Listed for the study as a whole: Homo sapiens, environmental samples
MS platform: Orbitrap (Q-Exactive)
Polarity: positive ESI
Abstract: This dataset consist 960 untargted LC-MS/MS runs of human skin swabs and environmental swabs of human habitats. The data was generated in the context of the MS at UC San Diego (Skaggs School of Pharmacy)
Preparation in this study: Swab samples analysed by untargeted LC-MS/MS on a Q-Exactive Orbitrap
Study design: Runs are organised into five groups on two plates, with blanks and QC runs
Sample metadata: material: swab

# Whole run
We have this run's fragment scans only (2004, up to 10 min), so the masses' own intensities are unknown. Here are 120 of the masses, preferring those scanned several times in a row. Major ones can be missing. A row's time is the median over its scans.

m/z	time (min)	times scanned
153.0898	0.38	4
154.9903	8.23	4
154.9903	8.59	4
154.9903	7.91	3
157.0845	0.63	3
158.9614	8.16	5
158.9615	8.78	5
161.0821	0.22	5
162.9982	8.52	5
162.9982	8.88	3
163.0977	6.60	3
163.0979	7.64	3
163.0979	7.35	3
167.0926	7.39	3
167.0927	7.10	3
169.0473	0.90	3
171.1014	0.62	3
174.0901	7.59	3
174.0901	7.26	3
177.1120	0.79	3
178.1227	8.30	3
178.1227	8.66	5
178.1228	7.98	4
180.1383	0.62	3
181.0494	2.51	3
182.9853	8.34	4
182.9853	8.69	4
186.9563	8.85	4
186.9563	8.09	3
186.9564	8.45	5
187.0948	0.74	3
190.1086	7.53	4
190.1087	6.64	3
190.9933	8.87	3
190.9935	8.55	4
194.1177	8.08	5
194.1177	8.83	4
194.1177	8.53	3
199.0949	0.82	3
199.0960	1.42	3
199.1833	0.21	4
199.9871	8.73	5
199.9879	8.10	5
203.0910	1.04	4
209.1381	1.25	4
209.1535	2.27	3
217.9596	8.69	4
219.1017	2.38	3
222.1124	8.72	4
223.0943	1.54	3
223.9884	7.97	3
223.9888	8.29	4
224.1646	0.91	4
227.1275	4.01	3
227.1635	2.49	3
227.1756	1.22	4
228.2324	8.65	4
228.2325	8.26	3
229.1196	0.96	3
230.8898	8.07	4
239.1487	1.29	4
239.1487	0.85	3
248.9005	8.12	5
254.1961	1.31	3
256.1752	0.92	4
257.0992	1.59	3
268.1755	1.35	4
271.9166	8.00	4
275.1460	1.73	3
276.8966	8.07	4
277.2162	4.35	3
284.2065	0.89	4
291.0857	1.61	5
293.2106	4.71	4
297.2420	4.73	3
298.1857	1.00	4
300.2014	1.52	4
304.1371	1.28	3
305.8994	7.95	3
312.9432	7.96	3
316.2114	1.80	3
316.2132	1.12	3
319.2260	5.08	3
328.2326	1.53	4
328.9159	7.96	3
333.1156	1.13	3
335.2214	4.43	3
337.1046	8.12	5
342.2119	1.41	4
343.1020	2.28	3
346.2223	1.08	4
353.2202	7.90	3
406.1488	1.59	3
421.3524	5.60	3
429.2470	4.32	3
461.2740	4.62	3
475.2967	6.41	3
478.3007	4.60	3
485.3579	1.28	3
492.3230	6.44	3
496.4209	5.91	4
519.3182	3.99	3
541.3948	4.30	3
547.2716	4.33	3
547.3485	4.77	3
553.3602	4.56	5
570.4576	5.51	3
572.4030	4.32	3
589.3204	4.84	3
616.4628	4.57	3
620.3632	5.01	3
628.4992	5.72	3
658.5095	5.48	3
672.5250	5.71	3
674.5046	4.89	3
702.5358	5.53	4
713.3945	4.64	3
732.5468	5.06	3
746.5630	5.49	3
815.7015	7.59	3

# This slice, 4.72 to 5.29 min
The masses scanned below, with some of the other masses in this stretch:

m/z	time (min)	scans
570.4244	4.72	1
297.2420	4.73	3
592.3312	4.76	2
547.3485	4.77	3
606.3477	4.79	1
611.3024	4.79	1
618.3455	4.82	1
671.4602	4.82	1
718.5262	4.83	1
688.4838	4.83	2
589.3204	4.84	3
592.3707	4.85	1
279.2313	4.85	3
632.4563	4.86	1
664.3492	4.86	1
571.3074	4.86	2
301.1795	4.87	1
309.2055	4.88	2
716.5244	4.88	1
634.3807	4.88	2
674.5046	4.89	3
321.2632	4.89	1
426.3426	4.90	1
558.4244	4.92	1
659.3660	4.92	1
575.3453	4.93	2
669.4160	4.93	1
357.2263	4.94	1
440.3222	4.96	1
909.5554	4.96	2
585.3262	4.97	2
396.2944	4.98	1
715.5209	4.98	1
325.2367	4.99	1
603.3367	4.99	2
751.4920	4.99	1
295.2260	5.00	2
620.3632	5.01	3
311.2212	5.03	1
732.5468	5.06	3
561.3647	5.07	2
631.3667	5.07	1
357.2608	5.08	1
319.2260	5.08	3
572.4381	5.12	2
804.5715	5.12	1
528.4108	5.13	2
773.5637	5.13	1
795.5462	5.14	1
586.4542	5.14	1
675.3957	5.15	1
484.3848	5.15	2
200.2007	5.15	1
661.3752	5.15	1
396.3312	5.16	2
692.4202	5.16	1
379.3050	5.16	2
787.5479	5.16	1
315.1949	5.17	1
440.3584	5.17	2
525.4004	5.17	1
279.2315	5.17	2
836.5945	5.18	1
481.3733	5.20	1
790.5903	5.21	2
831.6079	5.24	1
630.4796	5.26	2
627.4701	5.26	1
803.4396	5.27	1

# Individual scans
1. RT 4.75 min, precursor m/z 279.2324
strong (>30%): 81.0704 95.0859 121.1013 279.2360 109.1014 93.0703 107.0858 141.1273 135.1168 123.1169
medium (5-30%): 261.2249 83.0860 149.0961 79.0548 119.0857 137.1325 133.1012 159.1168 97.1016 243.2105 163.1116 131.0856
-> Lipid FA 18:3 (C18H30O2, [M+H]+), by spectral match.
Fragment ions:
  79.0548: C6H7+
  81.0704: C6H9+ (C12H22O2 lost)
  83.0860: C6H11+ (C12H20O2 lost)
  93.0703: C7H9+ (C11H22O2 lost)
  95.0859: C7H11+ (C11H20O2 lost)
  97.1016: C7H13+ (C11H18O2 lost)
  107.0858: C8H11+ (C10H20O2 lost)
  109.1014: C8H13+ (C10H18O2 lost)
  119.0857: C9H11+ (C9H20O2 lost)
  121.1013: C9H13+ (C9H18O2 lost)
  123.1169: C9H15+ (C9H16O2 lost)
  131.0856: C10H11+
  135.1168: C10H15+ (C8H16O2 lost)
  137.1325: C10H17+ (C8H14O2 lost)
  149.0961: C10H13O+ (C8H18O lost)
  163.1116: C11H15O+ (C7H16O lost)
  243.2105: C18H27+ (2 H2O lost)

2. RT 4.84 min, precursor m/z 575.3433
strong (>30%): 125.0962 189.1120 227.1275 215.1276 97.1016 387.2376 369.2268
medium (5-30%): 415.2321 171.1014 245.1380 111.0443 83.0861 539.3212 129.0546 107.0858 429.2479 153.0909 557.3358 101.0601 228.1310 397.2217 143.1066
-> Ion formula probably C29H51O11+.
Fragment ions:
  83.0861: C6H11+
  97.1016: C7H13+
  101.0601: C5H9O2+
  107.0858: C8H11+
  111.0443: C6H7O2+
  125.0962: C8H13O+
  129.0546: C6H9O3+
  143.1066: C8H15O2+
  153.0909: C9H13O2+
  171.1014: C9H15O3+
  189.1120: C9H17O4+
  215.1276: C11H19O4+
  227.1275: C12H19O4+
  245.1380: C12H21O5+
  369.2268: C20H33O6+
  387.2376: C20H35O7+ (C9H16O4 lost)
  397.2217: C21H33O7+ (C8H18O4 lost)
  415.2321: C21H35O8+ (C8H16O3 lost)
  429.2479: C22H37O8+ (C7H14O3 lost)
  539.3212: C29H47O9+ (2 H2O lost)
  557.3358: C29H49O10+ (H2O lost)

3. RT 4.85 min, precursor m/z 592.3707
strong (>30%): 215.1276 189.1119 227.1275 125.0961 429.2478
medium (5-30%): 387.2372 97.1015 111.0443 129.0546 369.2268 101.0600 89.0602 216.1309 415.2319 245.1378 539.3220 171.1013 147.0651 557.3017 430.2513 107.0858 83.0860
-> Ion C29H54NO11+, likely [M+NH4]+ of C29H50O11; structure open. A better scan would help confirm this. Estimated probability 0.83.
Fragment ions:
  83.0860: C6H11+
  89.0602: C4H9O2+
  97.1015: C7H13+
  101.0600: C5H9O2+
  107.0858: C8H11+
  111.0443: C6H7O2+
  125.0961: C8H13O+
  129.0546: C6H9O3+
  147.0651: C6H11O4+
  171.1013: C9H15O3+
  189.1119: C9H17O4+
  215.1276: C11H19O4+
  227.1275: C12H19O4+
  245.1378: C12H21O5+
  369.2268: C20H33O6+
  387.2372: C20H35O7+
  415.2319: C21H35O8+ (C8H19NO3 lost)
  429.2478: C22H37O8+ (C7H17NO3 lost)
  539.3220: C29H47O9+ (2 H2O + NH3 lost)

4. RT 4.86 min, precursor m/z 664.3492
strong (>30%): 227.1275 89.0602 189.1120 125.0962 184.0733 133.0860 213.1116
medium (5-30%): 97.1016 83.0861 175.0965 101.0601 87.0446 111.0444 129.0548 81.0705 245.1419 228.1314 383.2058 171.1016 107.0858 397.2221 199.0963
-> Small ions: 111.0444 C6H7O2+, 107.0858 C8H11+, 101.0601 C5H9O2+, 97.1016 C7H13+, 89.0602 C4H9O2+, 87.0446 C4H7O2+, 83.0861 C6H11+, 81.0705 C6H9+. Possible markers: 89.0602 (polyethylene glycol unit). Tentative formulas, best first: C38H50NO9+, score 0.13.

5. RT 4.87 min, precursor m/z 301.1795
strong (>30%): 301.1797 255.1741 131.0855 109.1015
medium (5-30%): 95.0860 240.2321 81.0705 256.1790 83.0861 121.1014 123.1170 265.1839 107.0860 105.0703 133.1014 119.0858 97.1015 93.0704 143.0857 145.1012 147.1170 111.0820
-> Ion formula probably C19H25O3+. Estimated probability 0.59.
Fragment ions:
  81.0705: C6H9+
  83.0861: C6H11+
  93.0704: C7H9+
  95.0860: C7H11+
  97.1015: C7H13+
  105.0703: C8H9+ (C11H16O3 lost)
  107.0860: C8H11+ (C11H14O3 lost)
  109.1015: C8H13+ (C11H12O3 lost)
  119.0858: C9H11+ (C10H14O3 lost)
  121.1014: C9H13+ (C10H12O3 lost)
  123.1170: C9H15+ (C10H10O3 lost)
  131.0855: C10H11+ (C9H14O3 lost)
  143.0857: C11H11+ (C8H14O3 lost)
  145.1012: C11H13+ (C8H12O3 lost)
  147.1170: C11H15+ (C8H10O3 lost)
  255.1741: C18H23O+ (CH2O2 lost)
  301.1797: precursor

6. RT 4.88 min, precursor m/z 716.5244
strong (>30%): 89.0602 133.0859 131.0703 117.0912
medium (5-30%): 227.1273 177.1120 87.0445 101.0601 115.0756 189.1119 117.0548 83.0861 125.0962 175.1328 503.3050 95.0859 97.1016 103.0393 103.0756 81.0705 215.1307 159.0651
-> Small ions: 117.0912 C6H13O2+, 117.0548 C5H9O3+, 115.0756 C6H11O2+, 103.0756 C5H11O2+, 103.0393 C4H7O3+, 101.0601 C5H9O2+, 97.1016 C7H13+, 95.0859 C7H11+, 89.0602 C4H9O2+, 87.0445 C4H7O2+, 83.0861 C6H11+, 81.0705 C6H9+. Possible markers: 89.0602 (polyethylene glycol unit). Tentative formulas, best first: C39H75NO8P+, score 0.25.

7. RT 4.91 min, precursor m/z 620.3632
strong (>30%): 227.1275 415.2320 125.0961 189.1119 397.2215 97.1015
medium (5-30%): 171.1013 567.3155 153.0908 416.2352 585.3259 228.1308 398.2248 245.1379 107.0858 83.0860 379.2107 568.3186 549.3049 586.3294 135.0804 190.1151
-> Ion formula probably C30H54NO12+.
Fragment ions:
  83.0860: C6H11+
  97.1015: C7H13+
  107.0858: C8H11+
  125.0961: C8H13O+
  135.0804: C9H11O+
  153.0908: C9H13O2+
  171.1013: C9H15O3+
  189.1119: C9H17O4+
  227.1275: C12H19O4+
  245.1379: C12H21O5+
  397.2215: C21H33O7+
  415.2320: C21H35O8+
  549.3049: C30H45O9+
  567.3155: C30H47O10+ (2 H2O + NH3 lost)
  585.3259: C30H49O11+ (H2O + NH3 lost)

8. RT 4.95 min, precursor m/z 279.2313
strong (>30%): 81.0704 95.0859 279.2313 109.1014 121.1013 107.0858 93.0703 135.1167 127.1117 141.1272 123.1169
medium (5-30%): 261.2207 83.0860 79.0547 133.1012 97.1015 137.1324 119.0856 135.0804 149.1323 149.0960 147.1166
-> The ion is C18H31O2+. Estimated probability 1.00.
Fragment ions:
  79.0547: C6H7+
  81.0704: C6H9+ (C12H22O2 lost)
  83.0860: C6H11+ (C12H20O2 lost)
  93.0703: C7H9+ (C11H22O2 lost)
  95.0859: C7H11+ (C11H20O2 lost)
  97.1015: C7H13+ (C11H18O2 lost)
  107.0858: C8H11+ (C10H20O2 lost)
  109.1014: C8H13+ (C10H18O2 lost)
  119.0856: C9H11+ (C9H20O2 lost)
  121.1013: C9H13+ (C9H18O2 lost)
  123.1169: C9H15+ (C9H16O2 lost)
  127.1117: C8H15O+ (C10H16O lost)
  135.0804: C9H11O+ (C9H20O lost)
  135.1167: C10H15+ (C8H16O2 lost)
  137.1324: C10H17+ (C8H14O2 lost)
  141.1272: C9H17O+ (C9H14O lost)
  147.1166: C11H15+ (C7H16O2 lost)
  149.0960: C10H13O+ (C8H18O lost)
  149.1323: C11H17+ (C7H14O2 lost)
  261.2207: C18H29O+ (H2O lost)
  279.2313: precursor

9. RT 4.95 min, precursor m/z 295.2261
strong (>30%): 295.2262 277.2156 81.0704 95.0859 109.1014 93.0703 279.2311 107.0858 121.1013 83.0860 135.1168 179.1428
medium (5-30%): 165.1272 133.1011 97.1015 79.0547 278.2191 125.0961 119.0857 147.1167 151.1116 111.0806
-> The ion is C18H31O3+. Estimated probability 1.00.
Fragment ions:
  79.0547: C6H7+
  81.0704: C6H9+
  83.0860: C6H11+
  93.0703: C7H9+
  95.0859: C7H11+
  97.1015: C7H13+ (C11H18O3 lost)
  107.0858: C8H11+ (C10H20O3 lost)
  109.1014: C8H13+ (C10H18O3 lost)
  111.0806: C7H11O+ (C11H20O2 lost)
  119.0857: C9H11+ (C9H20O3 lost)
  121.1013: C9H13+ (C9H18O3 lost)
  125.0961: C8H13O+ (C10H18O2 lost)
  135.1168: C10H15+ (C8H16O3 lost)
  147.1167: C11H15+ (C7H16O3 lost)
  151.1116: C10H15O+ (C8H16O2 lost)
  165.1272: C11H17O+ (C7H14O2 lost)
  179.1428: C12H19O+ (C6H12O2 lost)
  277.2156: C18H29O2+ (H2O lost)
  295.2262: precursor

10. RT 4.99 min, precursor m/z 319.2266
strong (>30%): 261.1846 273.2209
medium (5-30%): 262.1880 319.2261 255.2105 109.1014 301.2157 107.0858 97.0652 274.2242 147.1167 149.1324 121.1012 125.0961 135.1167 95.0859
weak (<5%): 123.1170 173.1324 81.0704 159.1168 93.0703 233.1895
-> The ion is C20H31O3+. Estimated probability 1.00.
Fragment ions:
  81.0704: C6H9+
  95.0859: C7H11+
  97.0652: C6H9O+
  107.0858: C8H11+
  109.1014: C8H13+
  121.1012: C9H13+ (C11H18O3 lost)
  123.1170: C9H15+ (C11H16O3 lost)
  125.0961: C8H13O+ (C12H18O2 lost)
  135.1167: C10H15+ (C10H16O3 lost)
  147.1167: C11H15+ (C9H16O3 lost)
  149.1324: C11H17+ (C9H14O3 lost)
  159.1168: C12H15+ (C8H16O3 lost)
  173.1324: C13H17+ (C7H14O3 lost)
  255.2105: C19H27+ (CH2O2 + H2O lost)
  261.1846: C17H25O2+ (C3H6O lost)
  273.2209: C19H29O+ (CH2O2 lost)
  301.2157: C20H29O2+ (H2O lost)
  319.2261: precursor

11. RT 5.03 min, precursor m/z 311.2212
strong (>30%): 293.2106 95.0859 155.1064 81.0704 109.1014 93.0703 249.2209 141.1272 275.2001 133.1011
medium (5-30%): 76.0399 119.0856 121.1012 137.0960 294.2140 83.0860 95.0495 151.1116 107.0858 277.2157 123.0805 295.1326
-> The ion is C18H31O4+. Estimated probability 1.00.
Fragment ions:
  81.0704: C6H9+
  83.0860: C6H11+
  93.0703: C7H9+
  95.0495: C6H7O+
  95.0859: C7H11+
  107.0858: C8H11+
  109.1014: C8H13+
  119.0856: C9H11+ (C9H20O4 lost)
  121.1012: C9H13+ (C9H18O4 lost)
  123.0805: C8H11O+ (C10H20O3 lost)
  137.0960: C9H13O+ (C9H18O3 lost)
  141.1272: C9H17O+ (C9H14O3 lost)
  151.1116: C10H15O+ (C8H16O3 lost)
  155.1064: C9H15O2+ (C9H16O2 lost)
  249.2209: C17H29O+ (CH2O3 lost)
  275.2001: C18H27O2+ (2 H2O lost)
  293.2106: C18H29O3+ (H2O lost)

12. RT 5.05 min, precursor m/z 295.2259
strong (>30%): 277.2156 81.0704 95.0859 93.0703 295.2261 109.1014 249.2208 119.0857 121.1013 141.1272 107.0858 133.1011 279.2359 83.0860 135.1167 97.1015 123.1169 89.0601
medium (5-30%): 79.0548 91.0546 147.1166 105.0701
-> The ion is C18H31O3+. Estimated probability 1.00.
Fragment ions:
  79.0548: C6H7+
  81.0704: C6H9+
  83.0860: C6H11+
  91.0546: C7H7+
  93.0703: C7H9+
  95.0859: C7H11+
  97.1015: C7H13+ (C11H18O3 lost)
  105.0701: C8H9+ (C10H22O3 lost)
  107.0858: C8H11+ (C10H20O3 lost)
  109.1014: C8H13+ (C10H18O3 lost)
  119.0857: C9H11+ (C9H20O3 lost)
  121.1013: C9H13+ (C9H18O3 lost)
  123.1169: C9H15+ (C9H16O3 lost)
  135.1167: C10H15+ (C8H16O3 lost)
  141.1272: C9H17O+ (C9H14O2 lost)
  147.1166: C11H15+ (C7H16O3 lost)
  249.2208: C17H29O+ (CH2O2 lost)
  277.2156: C18H29O2+ (H2O lost)
  295.2261: precursor

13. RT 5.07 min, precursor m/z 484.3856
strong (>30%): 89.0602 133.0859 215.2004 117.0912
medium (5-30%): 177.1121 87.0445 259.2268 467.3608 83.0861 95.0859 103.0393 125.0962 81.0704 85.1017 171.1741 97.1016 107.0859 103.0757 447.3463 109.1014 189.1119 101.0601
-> Ion C24H54NO8+, likely [M+NH4]+ of C24H50O8; structure open. Estimated probability 0.99. Likely class: Organooxygen compounds.
Fragment ions:
  81.0704: C6H9+
  83.0861: C6H11+
  85.1017: C6H13+
  87.0445: C4H7O2+
  89.0602: C4H9O2+
  95.0859: C7H11+
  97.1016: C7H13+
  101.0601: C5H9O2+
  103.0393: C4H7O3+
  103.0757: C5H11O2+
  107.0859: C8H11+
  109.1014: C8H13+
  117.0912: C6H13O2+
  125.0962: C8H13O+
  171.1741: C11H23O+
  189.1119: C9H17O4+
  215.2004: C13H27O2+
  259.2268: C15H31O3+
  467.3608: C24H51O8+ (NH3 lost)

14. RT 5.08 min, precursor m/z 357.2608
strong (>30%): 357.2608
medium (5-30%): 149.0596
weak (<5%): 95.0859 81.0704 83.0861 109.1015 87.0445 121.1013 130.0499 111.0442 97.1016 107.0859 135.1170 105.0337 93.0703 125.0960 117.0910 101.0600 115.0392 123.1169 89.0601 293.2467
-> Ion formula probably C18H38NaO5+. Another ion of the same compound would help confirm this. Estimated probability 0.75.
Fragment ions:
  81.0704: C6H9+
  83.0861: C6H11+
  87.0445: C4H7O2+
  93.0703: C7H9+
  95.0859: C7H11+
  97.1016: C7H13+
  101.0600: C5H9O2+
  107.0859: C8H11+
  109.1015: C8H13+
  111.0442: C6H7O2+
  115.0392: C5H7O3+
  117.0910: C6H13O2+
  121.1013: C9H13+
  123.1169: C9H15+
  125.0960: C8H13O+
  135.1170: C10H15+
  293.2467: C17H34NaO2+ (CH2O2 + H2O lost)
  357.2608: precursor

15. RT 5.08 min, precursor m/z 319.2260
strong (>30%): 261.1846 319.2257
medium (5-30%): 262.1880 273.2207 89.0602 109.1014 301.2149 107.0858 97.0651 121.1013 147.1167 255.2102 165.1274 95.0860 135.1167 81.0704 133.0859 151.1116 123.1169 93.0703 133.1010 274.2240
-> The ion is C20H31O3+. Estimated probability 1.00.
Fragment ions:
  81.0704: C6H9+
  93.0703: C7H9+
  95.0860: C7H11+
  97.0651: C6H9O+
  107.0858: C8H11+
  109.1014: C8H13+
  121.1013: C9H13+ (C11H18O3 lost)
  123.1169: C9H15+ (C11H16O3 lost)
  135.1167: C10H15+ (C10H16O3 lost)
  147.1167: C11H15+ (C9H16O3 lost)
  151.1116: C10H15O+ (C10H16O2 lost)
  165.1274: C11H17O+ (C9H14O2 lost)
  255.2102: C19H27+ (CH2O2 + H2O lost)
  261.1846: C17H25O2+ (C3H6O lost)
  273.2207: C19H29O+ (CH2O2 lost)
  301.2149: C20H29O2+ (H2O lost)
  319.2257: precursor

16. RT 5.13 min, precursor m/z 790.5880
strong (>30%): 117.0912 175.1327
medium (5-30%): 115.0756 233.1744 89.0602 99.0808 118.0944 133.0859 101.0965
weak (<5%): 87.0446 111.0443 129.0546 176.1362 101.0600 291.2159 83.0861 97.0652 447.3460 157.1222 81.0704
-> [M+NH4]+ of C39H80O14, probably CC(O)COC(C)COC(C)COC(C)COC(C)COC(C)COC(C)COC(C)COC(C)COC(C)COC(C)COC(C)COC(C)CO. Estimated probability 0.74.
Fragment ions:
  87.0446: C4H7O2+
  89.0602: C4H9O2+ (piece *COC(C)CO)
  99.0808: C6H11O+
  101.0965: C6H13O+
  111.0443: C6H7O2+
  115.0756: C6H11O2+
  117.0912: C6H13O2+
  175.1327: C9H19O3+
  233.1744: C12H25O4+
Structure candidates for C39H80O14 [M+NH4]+, most likely first:
  CC(O)COC(C)COC(C)COC(C)COC(C)COC(C)COC(C)COC(C)COC(C)COC(C)COC(C)COC(C)COC(C)CO, p=0.74
  none of these, p=0.26

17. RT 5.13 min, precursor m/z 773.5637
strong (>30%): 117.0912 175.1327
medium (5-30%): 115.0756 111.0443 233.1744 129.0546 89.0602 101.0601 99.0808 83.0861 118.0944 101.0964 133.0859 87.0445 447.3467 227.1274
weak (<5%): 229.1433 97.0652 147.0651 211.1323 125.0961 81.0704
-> Elutes with scan 16, and the two masses fit one molecule, C39H80O14, as [M+NH4]+ there and [M+H]+ here. Tentatively CC(O)COC(C)COC(C)COC(C)COC(C)COC(C)COC(C)COC(C)COC(C)COC(C)COC(C)COC(C)COC(C)CO (C39H80O14, [M+H]+). Estimated probability 0.61.
Fragment ions:
  83.0861: C6H11+
  87.0445: C4H7O2+
  89.0602: C4H9O2+
  97.0652: C6H9O+
  99.0808: C6H11O+
  101.0601: C5H9O2+
  101.0964: C6H13O+
  111.0443: C6H7O2+
  115.0756: C6H11O2+
  117.0912: C6H13O2+
  129.0546: C6H9O3+
  147.0651: C6H11O4+
  175.1327: C9H19O3+
  227.1274: C12H19O4+
  229.1433: C12H21O4+
  233.1744: C12H25O4+
Structure candidates for C39H80O14 [M+H]+, most likely first:
  CC(O)COC(C)COC(C)COC(C)COC(C)COC(C)COC(C)COC(C)COC(C)COC(C)COC(C)COC(C)COC(C)CO, p=0.61
  none of these, p=0.39

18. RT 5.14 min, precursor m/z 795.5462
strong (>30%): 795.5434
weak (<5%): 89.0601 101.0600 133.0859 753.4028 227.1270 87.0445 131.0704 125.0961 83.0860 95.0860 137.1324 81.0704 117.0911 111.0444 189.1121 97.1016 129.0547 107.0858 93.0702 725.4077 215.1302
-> Comes out with scan 16, and the two masses fit one molecule, C39H80O14, as [M+NH4]+ there and [M+Na]+ here. Tentatively CC(O)COC(C)COC(C)COC(C)COC(C)COC(C)COC(C)COC(C)COC(C)COC(C)COC(C)COC(C)COC(C)CO (C39H80O14, [M+Na]+). Estimated probability 0.55. Likely class: Organooxygen compounds. Another ion of the same compound would help confirm this.
Fragment ions:
  81.0704: C6H9+
  83.0860: C6H11+
  87.0445: C4H7O2+
  89.0601: C4H9O2+
  93.0702: C7H9+
  95.0860: C7H11+
  97.1016: C7H13+
  101.0600: C5H9O2+
  107.0858: C8H11+
  111.0444: C6H7O2+
  117.0911: C6H13O2+
  125.0961: C8H13O+
  129.0547: C6H9O3+
  131.0704: C6H11O3+
  137.1324: C10H17+
  189.1121: C9H17O4+
  227.1270: C12H19O4+
  795.5434: precursor

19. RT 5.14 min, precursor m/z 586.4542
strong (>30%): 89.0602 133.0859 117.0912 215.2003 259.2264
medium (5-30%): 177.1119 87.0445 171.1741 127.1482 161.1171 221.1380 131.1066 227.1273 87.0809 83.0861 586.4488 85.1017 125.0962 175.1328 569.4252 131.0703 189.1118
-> Tentatively CCCCCCCCCCCOCCOCCOCCOCCOCCOCCOCCOCCOCCO or a related isomer (C29H60O10, [M+NH4]+). A better scan would help confirm this. Estimated probability 0.51.
Fragment ions:
  83.0861: C6H11+
  85.1017: C6H13+
  87.0445: C4H7O2+
  87.0809: C5H11O+
  89.0602: C4H9O2+
  117.0912: C6H13O2+
  125.0962: C8H13O+
  127.1482: C9H19+
  131.0703: C6H11O3+
  131.1066: C7H15O2+
  161.1171: C8H17O3+
  171.1741: C11H23O+
  175.1328: C9H19O3+
  189.1118: C9H17O4+
  215.2003: C13H27O2+
  221.1380: C10H21O5+
  227.1273: C12H19O4+
  259.2264: C15H31O3+
  569.4252: C29H61O10+ (NH3 lost)
  586.4488: precursor

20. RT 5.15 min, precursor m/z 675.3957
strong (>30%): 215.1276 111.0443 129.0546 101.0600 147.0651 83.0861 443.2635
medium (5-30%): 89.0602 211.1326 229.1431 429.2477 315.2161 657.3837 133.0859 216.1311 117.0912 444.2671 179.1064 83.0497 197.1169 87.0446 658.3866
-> The ion is C34H59O13+. Another ion of the same compound would help confirm this. Estimated probability 0.93.
Fragment ions:
  83.0497: C5H7O+
  83.0861: C6H11+
  87.0446: C4H7O2+
  89.0602: C4H9O2+
  101.0600: C5H9O2+
  111.0443: C6H7O2+
  117.0912: C6H13O2+
  129.0546: C6H9O3+
  147.0651: C6H11O4+
  179.1064: C11H15O2+
  197.1169: C11H17O3+
  211.1326: C12H19O3+
  215.1276: C11H19O4+
  229.1431: C12H21O4+
  315.2161: C17H31O5+
  429.2477: C22H37O8+
  443.2635: C23H39O8+
  657.3837: C34H57O12+ (H2O lost)

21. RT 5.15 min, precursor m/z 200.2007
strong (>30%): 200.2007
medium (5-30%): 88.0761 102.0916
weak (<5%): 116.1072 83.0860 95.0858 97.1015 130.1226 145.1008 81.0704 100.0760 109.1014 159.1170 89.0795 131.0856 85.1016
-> Likely Dodecanamide, CCCCCCCCCCCC(N)=O or a close isomer (C12H25NO, [M+H]+). Estimated probability 0.74.
Fragment ions:
  81.0704: C6H9+
  83.0860: C6H11+ (C6H15NO lost)
  85.1016: C6H13+ (C6H13NO lost)
  88.0761: C4H10NO+ (C8H16 lost)
  95.0858: C7H11+
  97.1015: C7H13+ (C5H13NO lost)
  100.0760: C5H10NO+ (C7H16 lost)
  102.0916: C5H12NO+ (C7H14 lost)
  109.1014: C8H13+
  116.1072: C6H14NO+ (C6H12 lost)
  130.1226: C7H16NO+ (C5H10 lost)
  200.2007: precursor

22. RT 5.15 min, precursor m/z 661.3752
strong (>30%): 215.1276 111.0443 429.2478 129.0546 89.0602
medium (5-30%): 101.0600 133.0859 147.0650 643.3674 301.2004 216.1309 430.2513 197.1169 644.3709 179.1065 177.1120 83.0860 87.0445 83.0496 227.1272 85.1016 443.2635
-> Neutral losses: H2O to 643.3674. Tentative formulas, best first: C40H53O8+, score 0.72. The first would be C40H52O8 as [M+H]+. If C40H53O8+: assigned product ions: 643.3674 C40H51O7+, 443.2635 C23H39O8+, 429.2478 C22H37O8+, 301.2004 C16H29O5+, 227.1272 C12H19O4+, 215.1276 C11H19O4+, 197.1169 C11H17O3+, 179.1065 C11H15O2+, 147.0650 C6H11O4+, 129.0546 C6H9O3+, 111.0443 C6H7O2+, 101.0600 C5H9O2+, 87.0445 C4H7O2+, 85.1016 C6H13+, 83.0860 C6H11+, 83.0496 C5H7O+.

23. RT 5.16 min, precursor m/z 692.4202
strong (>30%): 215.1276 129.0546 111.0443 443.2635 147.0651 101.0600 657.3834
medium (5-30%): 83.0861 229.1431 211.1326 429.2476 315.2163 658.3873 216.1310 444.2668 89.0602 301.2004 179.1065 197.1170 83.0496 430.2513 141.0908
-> Ion C34H62NO13+, likely [M+NH4]+ of C34H58O13; structure open. Estimated probability 0.97.
Fragment ions:
  83.0496: C5H7O+
  83.0861: C6H11+
  89.0602: C4H9O2+
  101.0600: C5H9O2+
  111.0443: C6H7O2+
  129.0546: C6H9O3+
  141.0908: C8H13O2+
  147.0651: C6H11O4+
  179.1065: C11H15O2+
  197.1170: C11H17O3+
  211.1326: C12H19O3+
  215.1276: C11H19O4+
  229.1431: C12H21O4+
  301.2004: C16H29O5+
  315.2163: C17H31O5+
  429.2476: C22H37O8+
  443.2635: C23H39O8+
  657.3834: C34H57O12+ (H2O + NH3 lost)

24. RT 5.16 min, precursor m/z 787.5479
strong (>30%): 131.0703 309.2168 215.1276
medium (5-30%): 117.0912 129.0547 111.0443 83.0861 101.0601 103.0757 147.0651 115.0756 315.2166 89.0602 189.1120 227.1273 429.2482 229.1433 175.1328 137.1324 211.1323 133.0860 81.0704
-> Small ions: 137.1324 C10H17+, 117.0912 C6H13O2+, 115.0756 C6H11O2+, 111.0443 C6H7O2+, 103.0757 C5H11O2+, 101.0601 C5H9O2+, 89.0602 C4H9O2+, 83.0861 C6H11+, 81.0704 C6H9+.

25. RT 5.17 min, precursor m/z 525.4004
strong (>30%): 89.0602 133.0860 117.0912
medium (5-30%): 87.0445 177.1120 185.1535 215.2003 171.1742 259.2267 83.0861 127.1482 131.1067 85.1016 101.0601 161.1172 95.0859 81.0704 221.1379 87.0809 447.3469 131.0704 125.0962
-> Ion formula probably C27H57O9+. Another ion of the same compound would help confirm this. Estimated probability 0.65.
Fragment ions:
  81.0704: C6H9+
  83.0861: C6H11+
  85.1016: C6H13+
  87.0445: C4H7O2+
  87.0809: C5H11O+
  89.0602: C4H9O2+
  95.0859: C7H11+
  101.0601: C5H9O2+
  117.0912: C6H13O2+
  125.0962: C8H13O+
  127.1482: C9H19+
  131.0704: C6H11O3+
  131.1067: C7H15O2+
  161.1172: C8H17O3+
  171.1742: C11H23O+
  185.1535: C11H21O2+
  215.2003: C13H27O2+
  221.1379: C10H21O5+
  259.2267: C15H31O3+

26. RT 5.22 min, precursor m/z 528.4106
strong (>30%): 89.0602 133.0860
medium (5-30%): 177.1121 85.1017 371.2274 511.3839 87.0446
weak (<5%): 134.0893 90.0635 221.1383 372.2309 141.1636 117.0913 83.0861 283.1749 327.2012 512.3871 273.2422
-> Tentatively CCCCCCCCCCOCCOCCOCCOCCOCCOCCOCCOCCO or a related isomer (C26H54O9, [M+NH4]+). Estimated probability 0.57.
Fragment ions:
  85.1017: C6H13+
  87.0446: C4H7O2+
  89.0602: C4H9O2+
  371.2274: C16H35O9+ (C10H23N lost)
  511.3839: C26H55O9+ (NH3 lost)

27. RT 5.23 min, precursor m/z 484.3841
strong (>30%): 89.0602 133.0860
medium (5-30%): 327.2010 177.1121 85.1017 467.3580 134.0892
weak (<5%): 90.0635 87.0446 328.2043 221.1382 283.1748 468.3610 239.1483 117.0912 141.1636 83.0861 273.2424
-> Tentatively CCCCCCCCCCOCCOCCOCCOCCOCCOCCOCCO or a related isomer (C24H50O8, [M+NH4]+). Estimated probability 0.51.
Fragment ions:
  85.1017: C6H13+
  87.0446: C4H7O2+
  89.0602: C4H9O2+
  327.2010: C14H31O8+ (C10H23N lost)
  467.3580: C24H51O8+ (NH3 lost)

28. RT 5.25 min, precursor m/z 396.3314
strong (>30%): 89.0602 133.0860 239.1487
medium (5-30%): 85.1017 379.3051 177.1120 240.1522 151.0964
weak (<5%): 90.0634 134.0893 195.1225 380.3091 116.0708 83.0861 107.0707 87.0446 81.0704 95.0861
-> Ion C20H46NO6+, likely [M+NH4]+ of C20H42O6; structure open. Estimated probability 0.96.
Fragment ions:
  85.1017: C6H13+
  89.0602: C4H9O2+
  151.0964: C6H15O4+
  195.1225: C8H19O5+
  239.1487: C10H23O6+ (C10H23N lost)
  379.3051: C20H43O6+ (NH3 lost)
Structure candidates for C20H42O6 [M+NH4]+, most likely first:
  2-[2-[2-[2-(2-decoxyethoxy)ethoxy]ethoxy]ethoxy]ethanol, CCCCCCCCCCOCCOCCOCCOCCOCCO, p=0.52
  CCCCC(C)CCCCOCCOCCOCCOCCOCCO, p=0.06
  CCCCCCC(C)CCOCCOCCOCCOCCOCCO, p=0.05
  CC(C)CCCCCCCOCCOCCOCCOCCOCCO, p=0.04
  CCCCCC(C)CCCOCCOCCOCCOCCOCCO, p=0.04
  none of these, p=0.29

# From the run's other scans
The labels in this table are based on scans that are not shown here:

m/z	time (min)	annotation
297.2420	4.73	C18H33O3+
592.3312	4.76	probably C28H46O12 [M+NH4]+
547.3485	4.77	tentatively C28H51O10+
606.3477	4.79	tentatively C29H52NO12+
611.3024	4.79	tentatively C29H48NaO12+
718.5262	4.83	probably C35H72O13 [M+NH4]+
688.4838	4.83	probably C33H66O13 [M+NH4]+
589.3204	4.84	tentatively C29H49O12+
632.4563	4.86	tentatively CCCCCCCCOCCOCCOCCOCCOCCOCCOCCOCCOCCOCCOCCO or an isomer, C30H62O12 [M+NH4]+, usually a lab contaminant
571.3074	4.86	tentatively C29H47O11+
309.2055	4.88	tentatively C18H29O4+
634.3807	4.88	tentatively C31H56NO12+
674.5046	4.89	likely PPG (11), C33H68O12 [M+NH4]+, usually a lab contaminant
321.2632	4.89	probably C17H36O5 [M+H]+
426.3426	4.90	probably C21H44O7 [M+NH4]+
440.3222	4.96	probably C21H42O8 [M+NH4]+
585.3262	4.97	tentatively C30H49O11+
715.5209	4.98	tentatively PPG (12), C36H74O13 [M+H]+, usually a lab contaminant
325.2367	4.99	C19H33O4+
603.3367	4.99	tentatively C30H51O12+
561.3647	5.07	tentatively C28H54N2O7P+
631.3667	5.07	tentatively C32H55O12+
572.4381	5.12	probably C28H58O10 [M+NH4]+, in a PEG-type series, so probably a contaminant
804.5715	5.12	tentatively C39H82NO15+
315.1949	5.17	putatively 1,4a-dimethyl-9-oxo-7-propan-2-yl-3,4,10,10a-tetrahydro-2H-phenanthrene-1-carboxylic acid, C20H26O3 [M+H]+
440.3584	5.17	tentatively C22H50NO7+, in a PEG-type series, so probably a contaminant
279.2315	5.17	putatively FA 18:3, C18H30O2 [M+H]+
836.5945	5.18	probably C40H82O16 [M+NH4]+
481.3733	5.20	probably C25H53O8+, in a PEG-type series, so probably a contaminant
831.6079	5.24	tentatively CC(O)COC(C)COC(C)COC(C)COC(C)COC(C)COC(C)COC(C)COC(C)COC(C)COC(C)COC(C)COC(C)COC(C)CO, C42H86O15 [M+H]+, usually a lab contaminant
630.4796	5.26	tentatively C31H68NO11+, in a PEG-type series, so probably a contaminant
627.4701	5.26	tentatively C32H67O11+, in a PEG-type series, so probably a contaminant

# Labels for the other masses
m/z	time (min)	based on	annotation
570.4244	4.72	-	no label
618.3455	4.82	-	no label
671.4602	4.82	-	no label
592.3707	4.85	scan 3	probably C29H50O11 [M+NH4]+
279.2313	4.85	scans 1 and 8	putatively FA 18:3, C18H30O2 [M+H]+
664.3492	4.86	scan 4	no label
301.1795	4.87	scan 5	tentatively C19H25O3+
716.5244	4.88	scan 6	no label
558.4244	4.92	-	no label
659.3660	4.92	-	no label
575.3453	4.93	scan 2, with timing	probably [M+H]+ of the molecule that gives 592.3707 (C29H50O11)
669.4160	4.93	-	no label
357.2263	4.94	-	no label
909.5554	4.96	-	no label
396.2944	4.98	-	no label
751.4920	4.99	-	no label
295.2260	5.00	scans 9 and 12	C18H31O3+
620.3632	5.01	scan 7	tentatively C30H54NO12+
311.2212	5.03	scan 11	C18H31O4+
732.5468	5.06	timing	probably [M+NH4]+ of the molecule that gives 715.5209 (tentatively PPG (12)), usually a lab contaminant
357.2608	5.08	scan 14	tentatively C18H38NaO5+
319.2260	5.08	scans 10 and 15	C20H31O3+
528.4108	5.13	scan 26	tentatively CCCCCCCCCCOCCOCCOCCOCCOCCOCCOCCOCCO or an isomer, C26H54O9 [M+NH4]+, usually a lab contaminant
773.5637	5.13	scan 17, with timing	probably [M+H]+ of the molecule that gives 790.5903 (C39H80O14), usually a lab contaminant
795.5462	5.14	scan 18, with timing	probably [M+Na]+ of the molecule that gives 790.5903 (C39H80O14), usually a lab contaminant
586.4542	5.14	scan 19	tentatively CCCCCCCCCCCOCCOCCOCCOCCOCCOCCOCCOCCOCCO or an isomer, C29H60O10 [M+NH4]+, usually a lab contaminant
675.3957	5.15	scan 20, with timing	probably [M+H]+ of the molecule that gives 692.4202 (C34H58O13)
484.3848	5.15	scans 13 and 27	tentatively CCCCCCCCCCOCCOCCOCCOCCOCCOCCOCCO or an isomer, C24H50O8 [M+NH4]+, usually a lab contaminant
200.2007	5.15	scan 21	likely Dodecanamide or an isomer, C12H25NO [M+H]+, usually a lab contaminant
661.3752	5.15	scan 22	no label
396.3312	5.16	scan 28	probably C20H42O6 [M+NH4]+, in a PEG-type series, so probably a contaminant
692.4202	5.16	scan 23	probably C34H58O13 [M+NH4]+
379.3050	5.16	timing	probably [M+H]+ of the molecule that gives 396.3312 (C20H42O6), in a PEG-type series, so probably a contaminant
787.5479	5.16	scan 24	no label
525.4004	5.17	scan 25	tentatively C27H57O9+, in a PEG-type series, so probably a contaminant
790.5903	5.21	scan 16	likely CC(O)COC(C)COC(C)COC(C)COC(C)COC(C)COC(C)COC(C)COC(C)COC(C)COC(C)COC(C)COC(C)CO, C39H80O14 [M+NH4]+, usually a lab contaminant
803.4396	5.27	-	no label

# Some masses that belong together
- At 4.85 min, 2 masses probably come from one molecule, C29H50O11: 592.3707 [M+NH4]+ and 575.3453 [M+H]+.
- At 4.98 min, 2 masses probably come from one molecule, tentatively PPG (12) (C36H74O13), usually a lab contaminant: 715.5209 [M+H]+ and 732.5468 [M+NH4]+.
- At 5.16 min, 2 masses probably come from one molecule, C20H42O6, in a PEG-type series, so probably a contaminant: 396.3312 [M+NH4]+ and 379.3050 [M+H]+.
- At 5.16 min, 2 masses probably come from one molecule, C34H58O13: 692.4202 [M+NH4]+ and 675.3957 [M+H]+.
- At 5.21 min, 3 masses probably come from one molecule, likely CC(O)COC(C)COC(C)COC(C)COC(C)COC(C)COC(C)COC(C)COC(C)COC(C)COC(C)COC(C)COC(C)CO (C39H80O14), usually a lab contaminant: 790.5903 [M+NH4]+, 773.5637 [M+H]+ and 795.5462 [M+Na]+.